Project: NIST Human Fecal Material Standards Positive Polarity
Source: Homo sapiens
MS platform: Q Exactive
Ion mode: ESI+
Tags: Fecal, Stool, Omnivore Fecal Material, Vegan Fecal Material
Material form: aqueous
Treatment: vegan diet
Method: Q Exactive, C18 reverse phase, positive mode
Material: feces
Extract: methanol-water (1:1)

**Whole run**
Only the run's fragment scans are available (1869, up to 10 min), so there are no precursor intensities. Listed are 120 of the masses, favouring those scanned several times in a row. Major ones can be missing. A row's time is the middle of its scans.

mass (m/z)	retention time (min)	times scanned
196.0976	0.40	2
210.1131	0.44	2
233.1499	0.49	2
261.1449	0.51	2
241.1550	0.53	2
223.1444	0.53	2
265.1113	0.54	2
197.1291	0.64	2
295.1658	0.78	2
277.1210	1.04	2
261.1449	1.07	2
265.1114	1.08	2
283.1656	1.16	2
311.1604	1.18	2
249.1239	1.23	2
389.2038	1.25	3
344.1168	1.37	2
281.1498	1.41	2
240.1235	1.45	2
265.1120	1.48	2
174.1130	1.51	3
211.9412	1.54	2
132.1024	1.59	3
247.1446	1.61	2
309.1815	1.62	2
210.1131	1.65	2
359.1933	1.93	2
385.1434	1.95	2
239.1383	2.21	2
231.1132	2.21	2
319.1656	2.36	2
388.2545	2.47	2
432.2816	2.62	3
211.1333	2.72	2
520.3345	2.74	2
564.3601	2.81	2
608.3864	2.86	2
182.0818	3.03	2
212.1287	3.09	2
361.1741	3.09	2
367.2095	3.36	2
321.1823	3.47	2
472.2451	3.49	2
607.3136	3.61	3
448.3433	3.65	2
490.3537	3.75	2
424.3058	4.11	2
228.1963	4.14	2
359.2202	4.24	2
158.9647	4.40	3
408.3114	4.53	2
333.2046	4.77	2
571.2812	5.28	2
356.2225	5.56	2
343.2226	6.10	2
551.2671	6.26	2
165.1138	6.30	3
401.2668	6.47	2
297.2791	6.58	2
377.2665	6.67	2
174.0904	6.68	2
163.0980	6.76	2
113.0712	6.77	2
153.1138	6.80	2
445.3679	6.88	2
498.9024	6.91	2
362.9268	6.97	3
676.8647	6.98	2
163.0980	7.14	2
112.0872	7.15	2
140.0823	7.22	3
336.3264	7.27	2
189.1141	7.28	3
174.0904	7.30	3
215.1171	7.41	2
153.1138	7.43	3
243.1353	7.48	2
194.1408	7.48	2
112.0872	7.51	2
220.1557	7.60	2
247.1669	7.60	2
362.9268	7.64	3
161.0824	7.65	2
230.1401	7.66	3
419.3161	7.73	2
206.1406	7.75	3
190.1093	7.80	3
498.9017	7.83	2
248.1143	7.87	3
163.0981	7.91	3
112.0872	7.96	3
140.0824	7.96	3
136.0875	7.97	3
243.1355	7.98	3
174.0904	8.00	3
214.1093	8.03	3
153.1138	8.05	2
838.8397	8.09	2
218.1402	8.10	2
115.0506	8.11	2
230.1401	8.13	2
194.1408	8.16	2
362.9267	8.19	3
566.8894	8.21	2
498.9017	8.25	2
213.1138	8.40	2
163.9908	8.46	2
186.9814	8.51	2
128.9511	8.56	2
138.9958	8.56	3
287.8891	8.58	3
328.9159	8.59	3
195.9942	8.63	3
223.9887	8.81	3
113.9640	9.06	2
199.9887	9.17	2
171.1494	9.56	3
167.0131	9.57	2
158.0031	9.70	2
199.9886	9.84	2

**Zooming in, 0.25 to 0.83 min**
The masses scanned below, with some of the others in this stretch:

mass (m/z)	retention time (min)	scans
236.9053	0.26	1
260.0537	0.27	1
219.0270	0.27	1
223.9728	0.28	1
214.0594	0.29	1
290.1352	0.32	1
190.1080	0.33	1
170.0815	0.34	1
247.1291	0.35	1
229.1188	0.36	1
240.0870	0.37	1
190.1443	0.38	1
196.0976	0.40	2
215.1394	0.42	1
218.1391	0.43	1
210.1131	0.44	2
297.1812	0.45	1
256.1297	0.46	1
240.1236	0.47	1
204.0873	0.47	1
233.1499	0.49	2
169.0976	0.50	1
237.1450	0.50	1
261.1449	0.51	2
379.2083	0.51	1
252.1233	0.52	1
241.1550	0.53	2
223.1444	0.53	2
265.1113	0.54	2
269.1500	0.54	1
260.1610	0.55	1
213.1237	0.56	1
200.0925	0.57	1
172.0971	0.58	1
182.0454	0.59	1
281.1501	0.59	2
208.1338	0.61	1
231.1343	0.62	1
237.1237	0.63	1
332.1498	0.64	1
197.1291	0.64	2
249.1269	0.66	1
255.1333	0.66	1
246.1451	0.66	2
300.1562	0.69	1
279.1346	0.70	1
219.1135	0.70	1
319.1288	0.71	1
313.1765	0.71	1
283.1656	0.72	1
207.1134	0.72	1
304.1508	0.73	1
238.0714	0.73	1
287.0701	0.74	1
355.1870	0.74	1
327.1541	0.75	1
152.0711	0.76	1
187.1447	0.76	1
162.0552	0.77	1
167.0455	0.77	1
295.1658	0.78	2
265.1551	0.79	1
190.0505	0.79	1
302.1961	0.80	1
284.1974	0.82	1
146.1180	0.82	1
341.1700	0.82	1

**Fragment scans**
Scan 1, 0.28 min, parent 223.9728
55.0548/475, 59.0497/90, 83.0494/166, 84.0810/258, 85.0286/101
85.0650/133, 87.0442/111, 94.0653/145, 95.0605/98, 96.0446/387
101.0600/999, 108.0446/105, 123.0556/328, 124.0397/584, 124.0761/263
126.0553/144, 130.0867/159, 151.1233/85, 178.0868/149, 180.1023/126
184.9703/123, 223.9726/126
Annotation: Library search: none. No confident formula.

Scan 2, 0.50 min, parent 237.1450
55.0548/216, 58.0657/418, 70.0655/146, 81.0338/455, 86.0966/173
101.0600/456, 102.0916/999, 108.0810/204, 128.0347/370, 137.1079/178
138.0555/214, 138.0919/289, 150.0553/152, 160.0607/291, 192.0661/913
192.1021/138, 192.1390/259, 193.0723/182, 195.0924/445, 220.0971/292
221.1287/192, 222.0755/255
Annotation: Ion formula C9H21N2O5+; adduct and structure open. This ion alone may not settle the call. Estimated probability 0.91.
Annotated peaks:
- 160.0607: C6H10NO4+
- 138.0919: C8H12NO+
- 138.0555: C7H8NO2+
- 137.1079: C8H13N2+
- 128.0347: C5H6NO3+
- 108.0810: C7H10N+
- 102.0916: C5H12NO+
- 101.0600: C5H9O2+
- 86.0966: C5H12N+
- 81.0338: C5H5O+
- 70.0655: C4H8N+
- 58.0657: C3H8N+
- 55.0548: C4H7+

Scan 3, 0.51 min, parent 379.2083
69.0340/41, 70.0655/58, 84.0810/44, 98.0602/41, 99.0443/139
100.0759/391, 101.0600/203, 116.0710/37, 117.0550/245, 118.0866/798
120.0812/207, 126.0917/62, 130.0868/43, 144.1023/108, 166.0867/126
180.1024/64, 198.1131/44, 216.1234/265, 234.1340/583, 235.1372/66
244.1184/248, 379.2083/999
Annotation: Tentative composition C16H31N2O8+. Estimated probability 0.60.
Annotated peaks:
- 379.2083: C16H31N2O8+ precursor
- 244.1184: C11H18NO5+
- 234.1340: C10H20NO5+
- 216.1234: C10H18NO4+
- 198.1131: C10H16NO3+
- 180.1024: C10H14NO2+
- 166.0867: C9H12NO2+
- 144.1023: C7H14NO2+
- 130.0868: C6H12NO2+
- 126.0917: C7H12NO+
- 120.0812: C8H10N+
- 118.0866: C5H12NO2+
- 117.0550: C5H9O3+
- 116.0710: C5H10NO2+
- 101.0600: C5H9O2+
- 100.0759: C5H10NO+
- 99.0443: C5H7O2+
- 98.0602: C5H8NO+
- 84.0810: C5H10N+
- 70.0655: C4H8N+
- 69.0340: C4H5O+

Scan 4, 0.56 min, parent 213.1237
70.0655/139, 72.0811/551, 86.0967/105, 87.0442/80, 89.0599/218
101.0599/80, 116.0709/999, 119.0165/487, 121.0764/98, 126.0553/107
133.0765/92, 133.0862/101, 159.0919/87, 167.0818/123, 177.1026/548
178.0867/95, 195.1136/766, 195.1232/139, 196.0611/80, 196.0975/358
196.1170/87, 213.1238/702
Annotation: C10H17N2O3+; most likely C10H16N2O3 as [M+H]+. No structure assigned. Estimated probability 0.95.
Annotated peaks:
- 213.1238: C10H17N2O3+ precursor
- 196.0975: C10H14NO3+ (NH3 lost)
- 195.1136: C10H15N2O2+ (H2O lost)
- 178.0867: C10H12NO2+ (H2O + NH3 lost)
- 177.1026: C10H13N2O+ (2 H2O lost)
- 167.0818: C8H11N2O2+ (C2H6O lost)
- 159.0919: C10H11N2+ (3 H2O lost)
- 133.0862: C6H13O3+ (C4H4N2 lost)
- 133.0765: C8H9N2+
- 126.0553: C6H8NO2+ (C4H9NO lost)
- 121.0764: C7H9N2+ (C3H8O3 lost)
- 116.0709: C5H10NO2+ (C5H7NO lost)
- 101.0599: C5H9O2+
- 89.0599: C4H9O2+
- 87.0442: C4H7O2+
- 86.0967: C5H12N+
- 72.0811: C4H10N+
- 70.0655: C4H8N+
Structure candidates for C10H16N2O3 [M+H]+, most likely first:
- OCCc1cnc(CCO)c(CCO)n1 (in silico): 16%
- none of these: 84%

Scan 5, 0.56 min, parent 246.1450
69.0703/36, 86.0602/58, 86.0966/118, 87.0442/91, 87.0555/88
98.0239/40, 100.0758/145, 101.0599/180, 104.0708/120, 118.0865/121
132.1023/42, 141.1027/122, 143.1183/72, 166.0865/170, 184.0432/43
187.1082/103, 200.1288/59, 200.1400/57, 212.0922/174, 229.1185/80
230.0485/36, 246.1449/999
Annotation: C10H20N3O4+; most likely C10H19N3O4 as [M+H]+. No structure assigned. Estimated probability 0.99.
Annotated peaks:
- 246.1449: C10H20N3O4+ precursor
- 229.1185: C10H17N2O4+ (NH3 lost)
- 200.1400: C9H18N3O2+ (CH2O2 lost)
- 187.1082: C8H15N2O3+ (C2H5NO lost)
- 166.0865: C9H12NO2+
- 143.1183: C7H15N2O+
- 141.1027: C7H13N2O+
- 132.1023: C6H14NO2+
- 118.0865: C5H12NO2+
- 104.0708: C4H10NO2+
- 101.0599: C5H9O2+
- 100.0758: C5H10NO+
- 98.0239: C4H4NO2+
- 87.0555: C3H7N2O+
- 87.0442: C4H7O2+
- 86.0966: C5H12N+
- 86.0602: C4H8NO+
- 69.0703: C5H9+
Structure candidates for C10H19N3O4 [M+H]+, most likely first:
- Asparaginyl-Isoleucine, CCC(C)C(NC(=O)C(N)CC(N)=O)C(=O)O: 6%
- Asn-Leu, CC(C)CC(NC(=O)C(N)CC(N)=O)C(=O)O: 5%
- none of these: 89%

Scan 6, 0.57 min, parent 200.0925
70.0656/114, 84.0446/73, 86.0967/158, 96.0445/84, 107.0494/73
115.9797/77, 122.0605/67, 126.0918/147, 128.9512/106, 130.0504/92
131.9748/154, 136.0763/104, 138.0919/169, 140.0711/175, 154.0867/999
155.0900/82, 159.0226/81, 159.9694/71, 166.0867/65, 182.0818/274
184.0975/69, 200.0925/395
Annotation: Tentative composition C9H14NO4+. Estimated probability 0.89.
Annotated peaks:
- 200.0925: C9H14NO4+ precursor
- 182.0818: C9H12NO3+ (H2O lost)
- 154.0867: C8H12NO2+ (CH2O2 lost)
- 140.0711: C7H10NO2+ (C2H4O2 lost)
- 138.0919: C8H12NO+ (CH2O3 lost)
- 136.0763: C8H10NO+ (CH2O2 + H2O lost)
- 130.0504: C5H8NO3+ (C4H6O lost)
- 126.0918: C7H12NO+ (C2H2O3 lost)
- 122.0605: C7H8NO+ (C2H6O3 lost)
- 107.0494: C7H7O+ (C2H7NO3 lost)
- 96.0445: C5H6NO+
- 86.0967: C5H12N+
- 84.0446: C4H6NO+
- 70.0656: C4H8N+

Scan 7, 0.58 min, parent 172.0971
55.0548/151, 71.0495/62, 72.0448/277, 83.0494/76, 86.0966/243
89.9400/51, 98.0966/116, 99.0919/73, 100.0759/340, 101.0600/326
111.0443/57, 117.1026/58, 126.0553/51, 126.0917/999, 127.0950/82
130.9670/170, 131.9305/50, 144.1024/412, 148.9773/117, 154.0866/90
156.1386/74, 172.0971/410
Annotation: Ion formula C8H14NO3+; adduct and structure open. Estimated probability 0.99.
Annotated peaks:
- 172.0971: C8H14NO3+ precursor
- 154.0866: C8H12NO2+ (H2O lost)
- 144.1024: C7H14NO2+ (CO lost)
- 126.0917: C7H12NO+ (CH2O2 lost)
- 126.0553: C6H8NO2+ (C2H6O lost)
- 111.0443: C6H7O2+ (C2H7NO lost)
- 101.0600: C5H9O2+ (C3H5NO lost)
- 100.0759: C5H10NO+ (C3H4O2 lost)
- 98.0966: C6H12N+ (C2H2O3 lost)
- 86.0966: C5H12N+ (C3H2O3 lost)
- 83.0494: C5H7O+ (C3H7NO2 lost)
- 72.0448: C3H6NO+
- 71.0495: C4H7O+
- 55.0548: C4H7+

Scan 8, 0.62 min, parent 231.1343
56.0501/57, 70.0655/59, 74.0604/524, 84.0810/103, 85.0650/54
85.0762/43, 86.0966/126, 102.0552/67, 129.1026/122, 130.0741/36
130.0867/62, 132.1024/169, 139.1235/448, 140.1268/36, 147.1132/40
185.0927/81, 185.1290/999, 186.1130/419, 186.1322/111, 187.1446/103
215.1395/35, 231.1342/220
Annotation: C10H19N2O4+; most likely C10H18N2O4 as [M+H]+. No structure assigned. Estimated probability 0.97.
Annotated peaks:
- 231.1342: C10H19N2O4+ precursor
- 187.1446: C9H19N2O2+ (CO2 lost)
- 186.1130: C9H16NO3+ (CH3NO lost)
- 185.1290: C9H17N2O2+ (CH2O2 lost)
- 185.0927: C8H13N2O3+ (C2H6O lost)
- 139.1235: C8H15N2+ (C2H4O4 lost)
- 132.1024: C6H14NO2+ (C4H5NO2 lost)
- 130.0867: C6H12NO2+
- 129.1026: C6H13N2O+
- 102.0552: C4H8NO2+
- 86.0966: C5H12N+
- 85.0762: C4H9N2+
- 85.0650: C5H9O+
- 84.0810: C5H10N+
- 74.0604: C3H8NO+
- 70.0655: C4H8N+
- 56.0501: C3H6N+
Structure candidates for C10H18N2O4 [M+H]+, most likely first:
- CC(C)C(NN1CCCC1C(=O)O)C(=O)O: 11%
- none of these: 89%

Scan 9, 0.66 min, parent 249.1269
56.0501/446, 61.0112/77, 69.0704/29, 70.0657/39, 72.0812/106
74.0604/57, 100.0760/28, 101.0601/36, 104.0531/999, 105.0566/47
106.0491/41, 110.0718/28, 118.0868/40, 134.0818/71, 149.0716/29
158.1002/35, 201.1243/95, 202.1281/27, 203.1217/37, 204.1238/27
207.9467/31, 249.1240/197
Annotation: Level 2: met-val | C10H20N2O3S | [M+H]+ | CSCCC(N)C(=O)NC(C(=O)O)C(C)C.
Annotated peaks:
- 203.1217: C9H19N2OS+ (CH2O2 lost)
- 201.1243: C9H17N2O3+ (CH4S lost)
- 158.1002: C8H16NS+ (C2H5NO3 lost)
- 118.0868: C5H12NO2+
- 104.0531: C4H10NS+
- 74.0604: C3H8NO+
- 72.0812: C4H10N+ valine immonium
- 70.0657: C4H8N+
- 69.0704: C5H9+
- 61.0112: C2H5S+
- 56.0501: C3H6N+

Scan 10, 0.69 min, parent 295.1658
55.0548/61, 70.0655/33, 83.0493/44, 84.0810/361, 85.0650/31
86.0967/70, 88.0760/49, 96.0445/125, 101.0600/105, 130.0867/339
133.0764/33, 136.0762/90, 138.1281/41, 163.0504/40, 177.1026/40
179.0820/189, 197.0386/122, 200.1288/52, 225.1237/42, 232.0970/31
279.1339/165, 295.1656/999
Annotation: C15H23N2O4+; most likely C15H22N2O4 as [M+H]+. No structure assigned. A better scan would help confirm this. Estimated probability 0.72.
Annotated peaks:
- 295.1656: C15H23N2O4+ precursor
- 279.1339: C14H19N2O4+ (CH4 lost)
- 232.0970: C13H14NO3+
- 225.1237: C11H17N2O3+ (C4H6O lost)
- 200.1288: C10H18NO3+ (C5H5NO lost)
- 179.0820: C9H11N2O2+
- 177.1026: C10H13N2O+
- 163.0504: C8H7N2O2+
- 138.1281: C9H16N+
- 136.0762: C8H10NO+
- 133.0764: C8H9N2+
- 130.0867: C6H12NO2+
- 101.0600: C5H9O2+
- 96.0445: C5H6NO+
- 88.0760: C4H10NO+
- 86.0967: C5H12N+
- 85.0650: C5H9O+
- 84.0810: C5H10N+
- 83.0493: C5H7O+
- 70.0655: C4H8N+
- 55.0548: C4H7+
Structure candidates for C15H22N2O4 [M+H]+, most likely first:
- NCCCCC(NC(Cc1ccccc1)C(=O)O)C(=O)O: 14%
- CC(O)C(C)C(N)C(=O)NC(Cc1ccccc1)C(=O)O: 3%
- none of these: 83%

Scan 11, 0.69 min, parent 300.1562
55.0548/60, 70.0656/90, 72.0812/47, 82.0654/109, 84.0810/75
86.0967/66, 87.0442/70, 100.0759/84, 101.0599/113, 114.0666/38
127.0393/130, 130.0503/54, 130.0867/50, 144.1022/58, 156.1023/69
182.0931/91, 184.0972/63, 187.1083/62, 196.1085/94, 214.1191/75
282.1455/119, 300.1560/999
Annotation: Tentative composition C13H22N3O5+. A better scan would help confirm this. Estimated probability 0.73.
Annotated peaks:
- 300.1560: C13H22N3O5+ precursor
- 282.1455: C13H20N3O4+ (H2O lost)
- 214.1191: C9H16N3O3+ (C4H6O2 lost)
- 196.1085: C9H14N3O2+
- 187.1083: C8H15N2O3+
- 184.0972: C9H14NO3+
- 182.0931: C8H12N3O2+
- 156.1023: C8H14NO2+
- 144.1022: C7H14NO2+
- 130.0867: C6H12NO2+
- 130.0503: C5H8NO3+
- 127.0393: C6H7O3+
- 114.0666: C4H8N3O+
- 101.0599: C5H9O2+
- 100.0759: C5H10NO+
- 87.0442: C4H7O2+
- 86.0967: C5H12N+
- 84.0810: C5H10N+
- 82.0654: C5H8N+
- 72.0812: C4H10N+
- 70.0656: C4H8N+
- 55.0548: C4H7+

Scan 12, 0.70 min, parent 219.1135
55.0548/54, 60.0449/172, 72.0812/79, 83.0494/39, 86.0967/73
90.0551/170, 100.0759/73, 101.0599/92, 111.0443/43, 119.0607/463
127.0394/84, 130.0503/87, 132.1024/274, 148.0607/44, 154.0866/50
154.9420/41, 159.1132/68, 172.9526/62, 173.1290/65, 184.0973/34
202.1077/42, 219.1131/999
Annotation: Tentative composition C12H15N2O2+. Estimated probability 0.58.
Annotated peaks:
- 219.1131: C12H15N2O2+ precursor
- 154.0866: C8H12NO2+ (C4H3N lost)
- 119.0607: C7H7N2+
- 111.0443: C6H7O2+
- 101.0599: C5H9O2+
- 100.0759: C5H10NO+
- 90.0551: C3H8NO2+
- 83.0494: C5H7O+
- 72.0812: C4H10N+
- 60.0449: C2H6NO+
- 55.0548: C4H7+
Structure candidates for C12H14N2O2 [M+H]+, most likely first:
- 5-(benzimidazol-1-yl)pentanoic acid, O=C(O)CCCCn1cnc2ccccc21: 11%
- none of these: 89%

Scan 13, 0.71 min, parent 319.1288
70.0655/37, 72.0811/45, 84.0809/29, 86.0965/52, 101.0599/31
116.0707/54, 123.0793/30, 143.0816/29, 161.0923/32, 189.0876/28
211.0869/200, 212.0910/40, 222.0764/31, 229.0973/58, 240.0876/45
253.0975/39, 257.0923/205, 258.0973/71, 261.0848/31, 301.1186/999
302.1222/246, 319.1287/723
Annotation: C16H19N2O5+; most likely C16H18N2O5 as [M+H]+. No structure assigned. A better scan would help confirm this. Estimated probability 0.73.
Annotated peaks:
- 319.1287: C16H19N2O5+ precursor
- 301.1186: C16H17N2O4+ (H2O lost)
- 257.0923: C14H13N2O3+ (C2H6O2 lost)
- 240.0876: C11H14NO5+ (C5H5N lost)
- 229.0973: C13H13N2O2+ (C3H6O3 lost)
- 211.0869: C13H11N2O+
- 116.0707: C5H10NO2+
- 86.0965: C5H12N+
- 72.0811: C4H10N+
Structure candidates for C16H18N2O5 [M+H]+, most likely first:
- 1-(9H-pyrido[3,4-b]indol-1-yl)pentane-1,2,3,4,5-pentol, OCC(O)C(O)C(O)C(O)c1nccc2c1[nH]c1ccccc12 (in silico): 8%
- OCc1cc2c([nH]c3ccccc32)c(C(O)C(O)C(O)CO)n1: 4%
- 1-(1H-perimidin-2-yl)pentane-1,2,3,4,5-pentol, OCC(O)C(O)C(O)C(O)C1=Nc2cccc3cccc(c23)N1: 3%
- none of these: 85%

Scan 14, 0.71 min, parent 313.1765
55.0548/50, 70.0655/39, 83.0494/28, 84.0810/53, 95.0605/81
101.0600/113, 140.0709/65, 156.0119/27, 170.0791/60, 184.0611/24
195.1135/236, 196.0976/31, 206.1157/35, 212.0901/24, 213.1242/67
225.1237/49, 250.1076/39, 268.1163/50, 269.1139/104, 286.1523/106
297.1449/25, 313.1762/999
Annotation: C15H25N2O5+; most likely C15H24N2O5 as [M+H]+. No structure assigned. A better scan would help confirm this. Estimated probability 0.70.
Annotated peaks:
- 313.1762: C15H25N2O5+ precursor
- 297.1449: C14H21N2O5+ (CH4 lost)
- 286.1523: C13H22N2O5+•
- 269.1139: C12H17N2O5+ (C3H8 lost)
- 250.1076: C13H16NO4+
- 225.1237: C11H17N2O3+ (C4H8O2 lost)
- 213.1242: C10H17N2O3+
- 196.0976: C10H14NO3+
- 195.1135: C10H15N2O2+
- 184.0611: C8H10NO4+
- 140.0709: C7H10NO2+
- 101.0600: C5H9O2+
- 95.0605: C5H7N2+
- 84.0810: C5H10N+
- 83.0494: C5H7O+
- 70.0655: C4H8N+
- 55.0548: C4H7+

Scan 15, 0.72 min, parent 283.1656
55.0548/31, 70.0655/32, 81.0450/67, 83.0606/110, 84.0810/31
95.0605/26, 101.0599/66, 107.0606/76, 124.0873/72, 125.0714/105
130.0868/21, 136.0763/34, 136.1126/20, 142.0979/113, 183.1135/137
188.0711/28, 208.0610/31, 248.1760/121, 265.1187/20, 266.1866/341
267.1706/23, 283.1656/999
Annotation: Tentative composition C14H23N2O4+. This ion alone may not settle the call.

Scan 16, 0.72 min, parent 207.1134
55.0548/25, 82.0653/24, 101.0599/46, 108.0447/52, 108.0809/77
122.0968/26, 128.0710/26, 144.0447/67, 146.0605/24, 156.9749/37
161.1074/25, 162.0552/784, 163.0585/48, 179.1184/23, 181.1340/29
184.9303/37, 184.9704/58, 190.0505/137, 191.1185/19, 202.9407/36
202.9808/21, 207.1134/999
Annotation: Ion formula C11H15N2O2+; adduct and structure open. Estimated probability 0.97.
Annotated peaks:
- 207.1134: C11H15N2O2+ precursor
- 162.0552: C9H8NO2+ (C2H7N lost)
- 144.0447: C9H6NO+
- 108.0809: C7H10N+ (C4H5NO2 lost)
- 108.0447: C6H6NO+ (C5H9NO lost)
- 101.0599: C5H9O2+

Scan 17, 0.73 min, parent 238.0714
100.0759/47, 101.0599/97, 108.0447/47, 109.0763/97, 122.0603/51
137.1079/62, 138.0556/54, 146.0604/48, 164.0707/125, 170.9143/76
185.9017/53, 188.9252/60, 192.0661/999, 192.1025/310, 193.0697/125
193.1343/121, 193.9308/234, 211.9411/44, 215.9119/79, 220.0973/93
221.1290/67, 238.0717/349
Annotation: C11H12NO5+; most likely C11H11NO5 as [M+H]+. No structure assigned. Estimated probability 0.90.
Annotated peaks:
- 238.0717: C11H12NO5+ precursor
- 192.0661: C10H10NO3+ (CH2O2 lost)
- 164.0707: C9H10NO2+ (C2H2O3 lost)
- 146.0604: C9H8NO+ (C2H4O4 lost)
- 138.0556: C7H8NO2+
- 122.0603: C7H8NO+
- 108.0447: C6H6NO+
- 101.0599: C5H9O2+

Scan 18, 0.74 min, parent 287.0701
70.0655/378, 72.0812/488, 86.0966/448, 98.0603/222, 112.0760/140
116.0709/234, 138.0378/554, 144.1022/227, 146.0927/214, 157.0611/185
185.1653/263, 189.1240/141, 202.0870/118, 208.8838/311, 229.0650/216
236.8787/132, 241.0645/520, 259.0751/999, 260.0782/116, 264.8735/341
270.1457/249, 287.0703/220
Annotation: C11H15N2O5S+; most likely C11H14N2O5S as [M+H]+. No structure assigned. A better scan would help confirm this. Estimated probability 0.70.
Annotated peaks:
- 287.0703: C11H15N2O5S+ precursor
- 259.0751: C10H15N2O4S+ (CO lost)
- 241.0645: C10H13N2O3S+ (CH2O2 lost)
- 229.0650: C9H13N2O3S+ (C2H2O2 lost)
- 157.0611: C6H9N2O3+
- 138.0378: C7H8NS+
- 116.0709: C5H10NO2+
- 112.0760: C6H10NO+
- 98.0603: C5H8NO+
- 86.0966: C5H12N+
- 72.0812: C4H10N+
- 70.0655: C4H8N+

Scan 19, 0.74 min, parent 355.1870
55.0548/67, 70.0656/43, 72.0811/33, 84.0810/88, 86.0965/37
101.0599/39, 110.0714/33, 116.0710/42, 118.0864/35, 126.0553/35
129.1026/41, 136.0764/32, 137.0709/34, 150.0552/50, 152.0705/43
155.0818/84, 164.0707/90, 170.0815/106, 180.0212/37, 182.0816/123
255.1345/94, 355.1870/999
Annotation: Tentative composition C17H27N2O6+. Estimated probability 0.53.
Annotated peaks:
- 355.1870: C17H27N2O6+ precursor
- 255.1345: C12H19N2O4+
- 182.0816: C9H12NO3+
- 170.0815: C8H12NO3+
- 164.0707: C9H10NO2+
- 155.0818: C7H11N2O2+
- 152.0705: C8H10NO2+
- 150.0552: C8H8NO2+
- 137.0709: C7H9N2O+
- 136.0764: C8H10NO+
- 129.1026: C6H13N2O+
- 126.0553: C6H8NO2+
- 118.0864: C5H12NO2+
- 116.0710: C5H10NO2+
- 101.0599: C5H9O2+
- 86.0965: C5H12N+
- 84.0810: C5H10N+
- 72.0811: C4H10N+
- 70.0656: C4H8N+
- 55.0548: C4H7+

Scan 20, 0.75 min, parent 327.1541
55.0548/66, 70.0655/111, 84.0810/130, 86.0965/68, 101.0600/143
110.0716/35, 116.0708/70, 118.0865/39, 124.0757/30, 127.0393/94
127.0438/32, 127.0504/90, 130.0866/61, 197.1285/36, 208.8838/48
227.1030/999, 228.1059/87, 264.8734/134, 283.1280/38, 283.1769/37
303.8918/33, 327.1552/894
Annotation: Tentative composition C15H23N2O6+. Estimated probability 0.73.
Annotated peaks:
- 327.1552: C15H23N2O6+ precursor
- 227.1030: C10H15N2O4+
- 130.0866: C6H12NO2+
- 127.0504: C5H7N2O2+
- 127.0393: C6H7O3+
- 116.0708: C5H10NO2+
- 101.0600: C5H9O2+
- 86.0965: C5H12N+
- 84.0810: C5H10N+
- 70.0655: C4H8N+
- 55.0548: C4H7+

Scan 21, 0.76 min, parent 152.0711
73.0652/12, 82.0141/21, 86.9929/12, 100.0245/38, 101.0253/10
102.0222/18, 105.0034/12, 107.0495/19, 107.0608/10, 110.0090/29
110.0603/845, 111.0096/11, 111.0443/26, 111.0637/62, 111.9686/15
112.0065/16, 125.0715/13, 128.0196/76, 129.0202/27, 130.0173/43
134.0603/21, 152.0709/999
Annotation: Likely Acetaminophen, CC(=O)Nc1ccc(O)cc1 or a close isomer (C8H9NO2, [M+H]+). Estimated probability 0.89.
Annotated peaks:
- 152.0709: C8H10NO2+ precursor
- 110.0603: C6H8NO+ (C2H2O lost)
Structure candidates for C8H9NO2 [M+H]+, most likely first:
- Acetaminophen, CC(=O)Nc1ccc(O)cc1: 47%
- none of these: 53%

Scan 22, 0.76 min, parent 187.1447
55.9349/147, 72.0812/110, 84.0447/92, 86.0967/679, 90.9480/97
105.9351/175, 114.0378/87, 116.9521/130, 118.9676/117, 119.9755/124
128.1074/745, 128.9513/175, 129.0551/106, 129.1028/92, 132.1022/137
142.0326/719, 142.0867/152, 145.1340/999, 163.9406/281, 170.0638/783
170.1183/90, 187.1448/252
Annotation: C9H18N2O2, seen as [M+H]+; assigned to N-(5-acetamidopentyl)acetamide, CC(=O)NCCCCCNC(C)=O. Estimated probability 0.92.
Annotated peaks:
- 187.1448: C9H19N2O2+ precursor
- 170.1183: C9H16NO2+ (NH3 lost)
- 145.1340: C7H17N2O+ (C2H2O lost)
- 142.0867: C7H12NO2+ (C2H7N lost)
- 132.1022: C6H14NO2+ (C3H5N lost)
- 129.1028: C6H13N2O+ (C3H6O lost)
- 128.1074: C7H14NO+ (C2H5NO lost)
- 86.0967: C5H12N+
- 84.0447: C4H6NO+
- 72.0812: C4H10N+
Structure candidates for C9H18N2O2 [M+H]+, most likely first:
- N-(5-acetamidopentyl)acetamide, CC(=O)NCCCCCNC(C)=O: 92%
- none of these: 8%

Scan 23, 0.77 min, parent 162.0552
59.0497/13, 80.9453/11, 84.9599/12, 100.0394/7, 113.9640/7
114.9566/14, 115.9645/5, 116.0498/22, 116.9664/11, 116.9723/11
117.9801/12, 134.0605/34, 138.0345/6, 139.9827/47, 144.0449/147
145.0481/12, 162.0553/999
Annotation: C9H8NO2+; most likely C9H7NO2 as [M+H]+. No structure assigned. Estimated probability 0.98.
Annotated peaks:
- 162.0553: C9H8NO2+ precursor
- 144.0449: C9H6NO+ (H2O lost)
- 134.0605: C8H8NO+ (CO lost)
- 116.0498: C8H6N+ (CH2O2 lost)

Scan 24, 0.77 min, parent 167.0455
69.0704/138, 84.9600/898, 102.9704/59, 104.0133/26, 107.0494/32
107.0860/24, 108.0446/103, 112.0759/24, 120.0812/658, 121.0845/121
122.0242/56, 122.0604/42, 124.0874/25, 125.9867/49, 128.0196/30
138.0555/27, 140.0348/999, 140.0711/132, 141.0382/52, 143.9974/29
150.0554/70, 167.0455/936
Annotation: C7H7N2O3+; most likely C7H6N2O3 as [M+H]+. No structure assigned.

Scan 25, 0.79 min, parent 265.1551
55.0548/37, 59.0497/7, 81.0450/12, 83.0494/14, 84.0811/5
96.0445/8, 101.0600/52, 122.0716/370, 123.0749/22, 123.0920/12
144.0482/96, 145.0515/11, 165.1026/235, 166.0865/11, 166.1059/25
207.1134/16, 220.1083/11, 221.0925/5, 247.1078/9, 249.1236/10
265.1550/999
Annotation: Ion formula C14H21N2O3+; adduct and structure open. A better scan would help confirm this.

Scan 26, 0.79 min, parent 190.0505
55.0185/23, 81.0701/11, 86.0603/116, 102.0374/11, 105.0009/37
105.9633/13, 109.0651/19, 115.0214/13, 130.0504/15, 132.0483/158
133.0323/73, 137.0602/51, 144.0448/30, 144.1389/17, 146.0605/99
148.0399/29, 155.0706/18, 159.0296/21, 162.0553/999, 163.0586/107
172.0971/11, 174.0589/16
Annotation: Tentatively Kynurenic acid, O=C(O)c1cc(=O)c2ccccc2[nH]1 (C10H7NO3, [M+H]+). Estimated probability 0.57.
Annotated peaks:
- 162.0553: C9H8NO2+ (CO lost)
- 146.0605: C9H8NO+ (CO2 lost)
Structure candidates for C10H7NO3 [M+H]+, most likely first:
- Kynurenic acid, O=C(O)c1cc(=O)c2ccccc2[nH]1: 57%
- 8-hydroxy-2-quinolinecarboxylic acid, O=C(O)c1ccc2cccc(O)c2n1: 5%
- none of these: 38%

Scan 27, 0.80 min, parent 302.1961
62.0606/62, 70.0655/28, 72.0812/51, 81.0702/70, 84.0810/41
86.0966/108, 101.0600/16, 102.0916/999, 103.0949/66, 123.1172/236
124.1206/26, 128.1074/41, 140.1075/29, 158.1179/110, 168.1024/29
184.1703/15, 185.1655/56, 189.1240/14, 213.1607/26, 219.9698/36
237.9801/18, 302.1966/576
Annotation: Tentatively CC1(C)CC(OC(=O)CCC(=O)O)CC(C)(C)N1CCO (C15H27NO5, [M+H]+). Estimated probability 0.63.
Annotated peaks:
- 302.1966: C15H28NO5+ precursor
- 158.1179: C8H16NO2+
- 128.1074: C7H14NO+
- 123.1172: C9H15+
- 102.0916: C5H12NO+
- 86.0966: C5H12N+
- 84.0810: C5H10N+
- 81.0702: C6H9+
- 72.0812: C4H10N+
- 62.0606: C2H8NO+
Structure candidates for C15H27NO5 [M+H]+, most likely first:
- CC1(C)CC(OC(=O)CCC(=O)O)CC(C)(C)N1CCO: 63%
- CC1(C)CC(O)CC(C)(C)N1CCOC(=O)CCC(=O)O: 5%
- CCON1C(C)(C)CC(OC(=O)CCC(=O)O)CC1(C)C: 4%
- CC(O)N1C(C)(C)CC(OC(=O)CCC(=O)O)CC1(C)C: 3%
- none of these: 25%

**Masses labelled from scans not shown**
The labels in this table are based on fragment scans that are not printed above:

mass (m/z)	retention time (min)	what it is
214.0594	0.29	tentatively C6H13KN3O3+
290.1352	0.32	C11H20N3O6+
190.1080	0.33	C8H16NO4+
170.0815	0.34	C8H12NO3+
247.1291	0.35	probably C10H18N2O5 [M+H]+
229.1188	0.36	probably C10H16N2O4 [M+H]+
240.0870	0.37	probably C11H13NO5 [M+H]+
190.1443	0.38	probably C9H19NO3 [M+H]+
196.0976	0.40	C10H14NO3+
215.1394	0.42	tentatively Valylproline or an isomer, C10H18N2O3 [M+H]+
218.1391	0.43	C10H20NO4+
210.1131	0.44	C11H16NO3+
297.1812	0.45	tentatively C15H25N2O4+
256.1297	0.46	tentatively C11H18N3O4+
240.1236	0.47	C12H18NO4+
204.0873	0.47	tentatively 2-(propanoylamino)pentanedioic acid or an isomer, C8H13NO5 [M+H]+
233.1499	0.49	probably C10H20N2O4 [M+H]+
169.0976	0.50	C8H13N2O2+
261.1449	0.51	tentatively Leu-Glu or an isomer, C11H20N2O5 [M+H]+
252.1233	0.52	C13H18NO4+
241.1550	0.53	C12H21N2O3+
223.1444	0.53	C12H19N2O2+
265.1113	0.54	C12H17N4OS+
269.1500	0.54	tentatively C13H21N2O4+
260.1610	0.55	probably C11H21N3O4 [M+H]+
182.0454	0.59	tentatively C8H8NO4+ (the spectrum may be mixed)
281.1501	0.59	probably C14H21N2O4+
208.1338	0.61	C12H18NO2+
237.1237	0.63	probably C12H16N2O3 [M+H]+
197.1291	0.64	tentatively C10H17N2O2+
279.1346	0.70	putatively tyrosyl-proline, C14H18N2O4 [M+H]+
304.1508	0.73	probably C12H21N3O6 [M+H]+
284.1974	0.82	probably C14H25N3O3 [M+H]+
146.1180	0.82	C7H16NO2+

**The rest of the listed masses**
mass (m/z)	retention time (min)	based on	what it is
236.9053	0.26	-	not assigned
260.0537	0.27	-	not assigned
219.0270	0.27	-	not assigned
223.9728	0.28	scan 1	not assigned
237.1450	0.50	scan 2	probably C9H21N2O5+
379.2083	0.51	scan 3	tentatively C16H31N2O8+
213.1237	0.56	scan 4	probably C10H16N2O3 [M+H]+
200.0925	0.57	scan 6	tentatively C9H14NO4+
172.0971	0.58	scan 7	C8H14NO3+
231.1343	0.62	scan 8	probably C10H18N2O4 [M+H]+
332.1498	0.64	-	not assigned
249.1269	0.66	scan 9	putatively met-val, C10H20N2O3S [M+H]+
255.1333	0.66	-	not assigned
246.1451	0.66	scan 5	probably C10H19N3O4 [M+H]+
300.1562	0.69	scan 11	tentatively C13H22N3O5+
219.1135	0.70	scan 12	tentatively C12H15N2O2+
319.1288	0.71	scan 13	probably C16H18N2O5 [M+H]+
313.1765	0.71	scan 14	probably C15H24N2O5 [M+H]+
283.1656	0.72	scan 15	tentatively C14H23N2O4+
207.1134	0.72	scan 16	C11H15N2O2+
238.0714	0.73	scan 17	probably C11H11NO5 [M+H]+
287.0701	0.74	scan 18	probably C11H14N2O5S [M+H]+
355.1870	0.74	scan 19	tentatively C17H27N2O6+
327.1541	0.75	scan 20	tentatively C15H23N2O6+
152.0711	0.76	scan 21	likely Acetaminophen or an isomer, C8H9NO2 [M+H]+
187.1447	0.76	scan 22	N-(5-acetamidopentyl)acetamide, C9H18N2O2 [M+H]+
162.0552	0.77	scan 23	probably C9H7NO2 [M+H]+
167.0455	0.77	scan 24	probably C7H6N2O3 [M+H]+
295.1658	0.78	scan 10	probably C15H22N2O4 [M+H]+
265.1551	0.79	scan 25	probably C14H21N2O3+
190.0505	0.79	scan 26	tentatively Kynurenic acid, C10H7NO3 [M+H]+
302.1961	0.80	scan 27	tentatively CC1(C)CC(OC(=O)CCC(=O)O)CC(C)(C)N1CCO, C15H27NO5 [M+H]+, usually a lab contaminant
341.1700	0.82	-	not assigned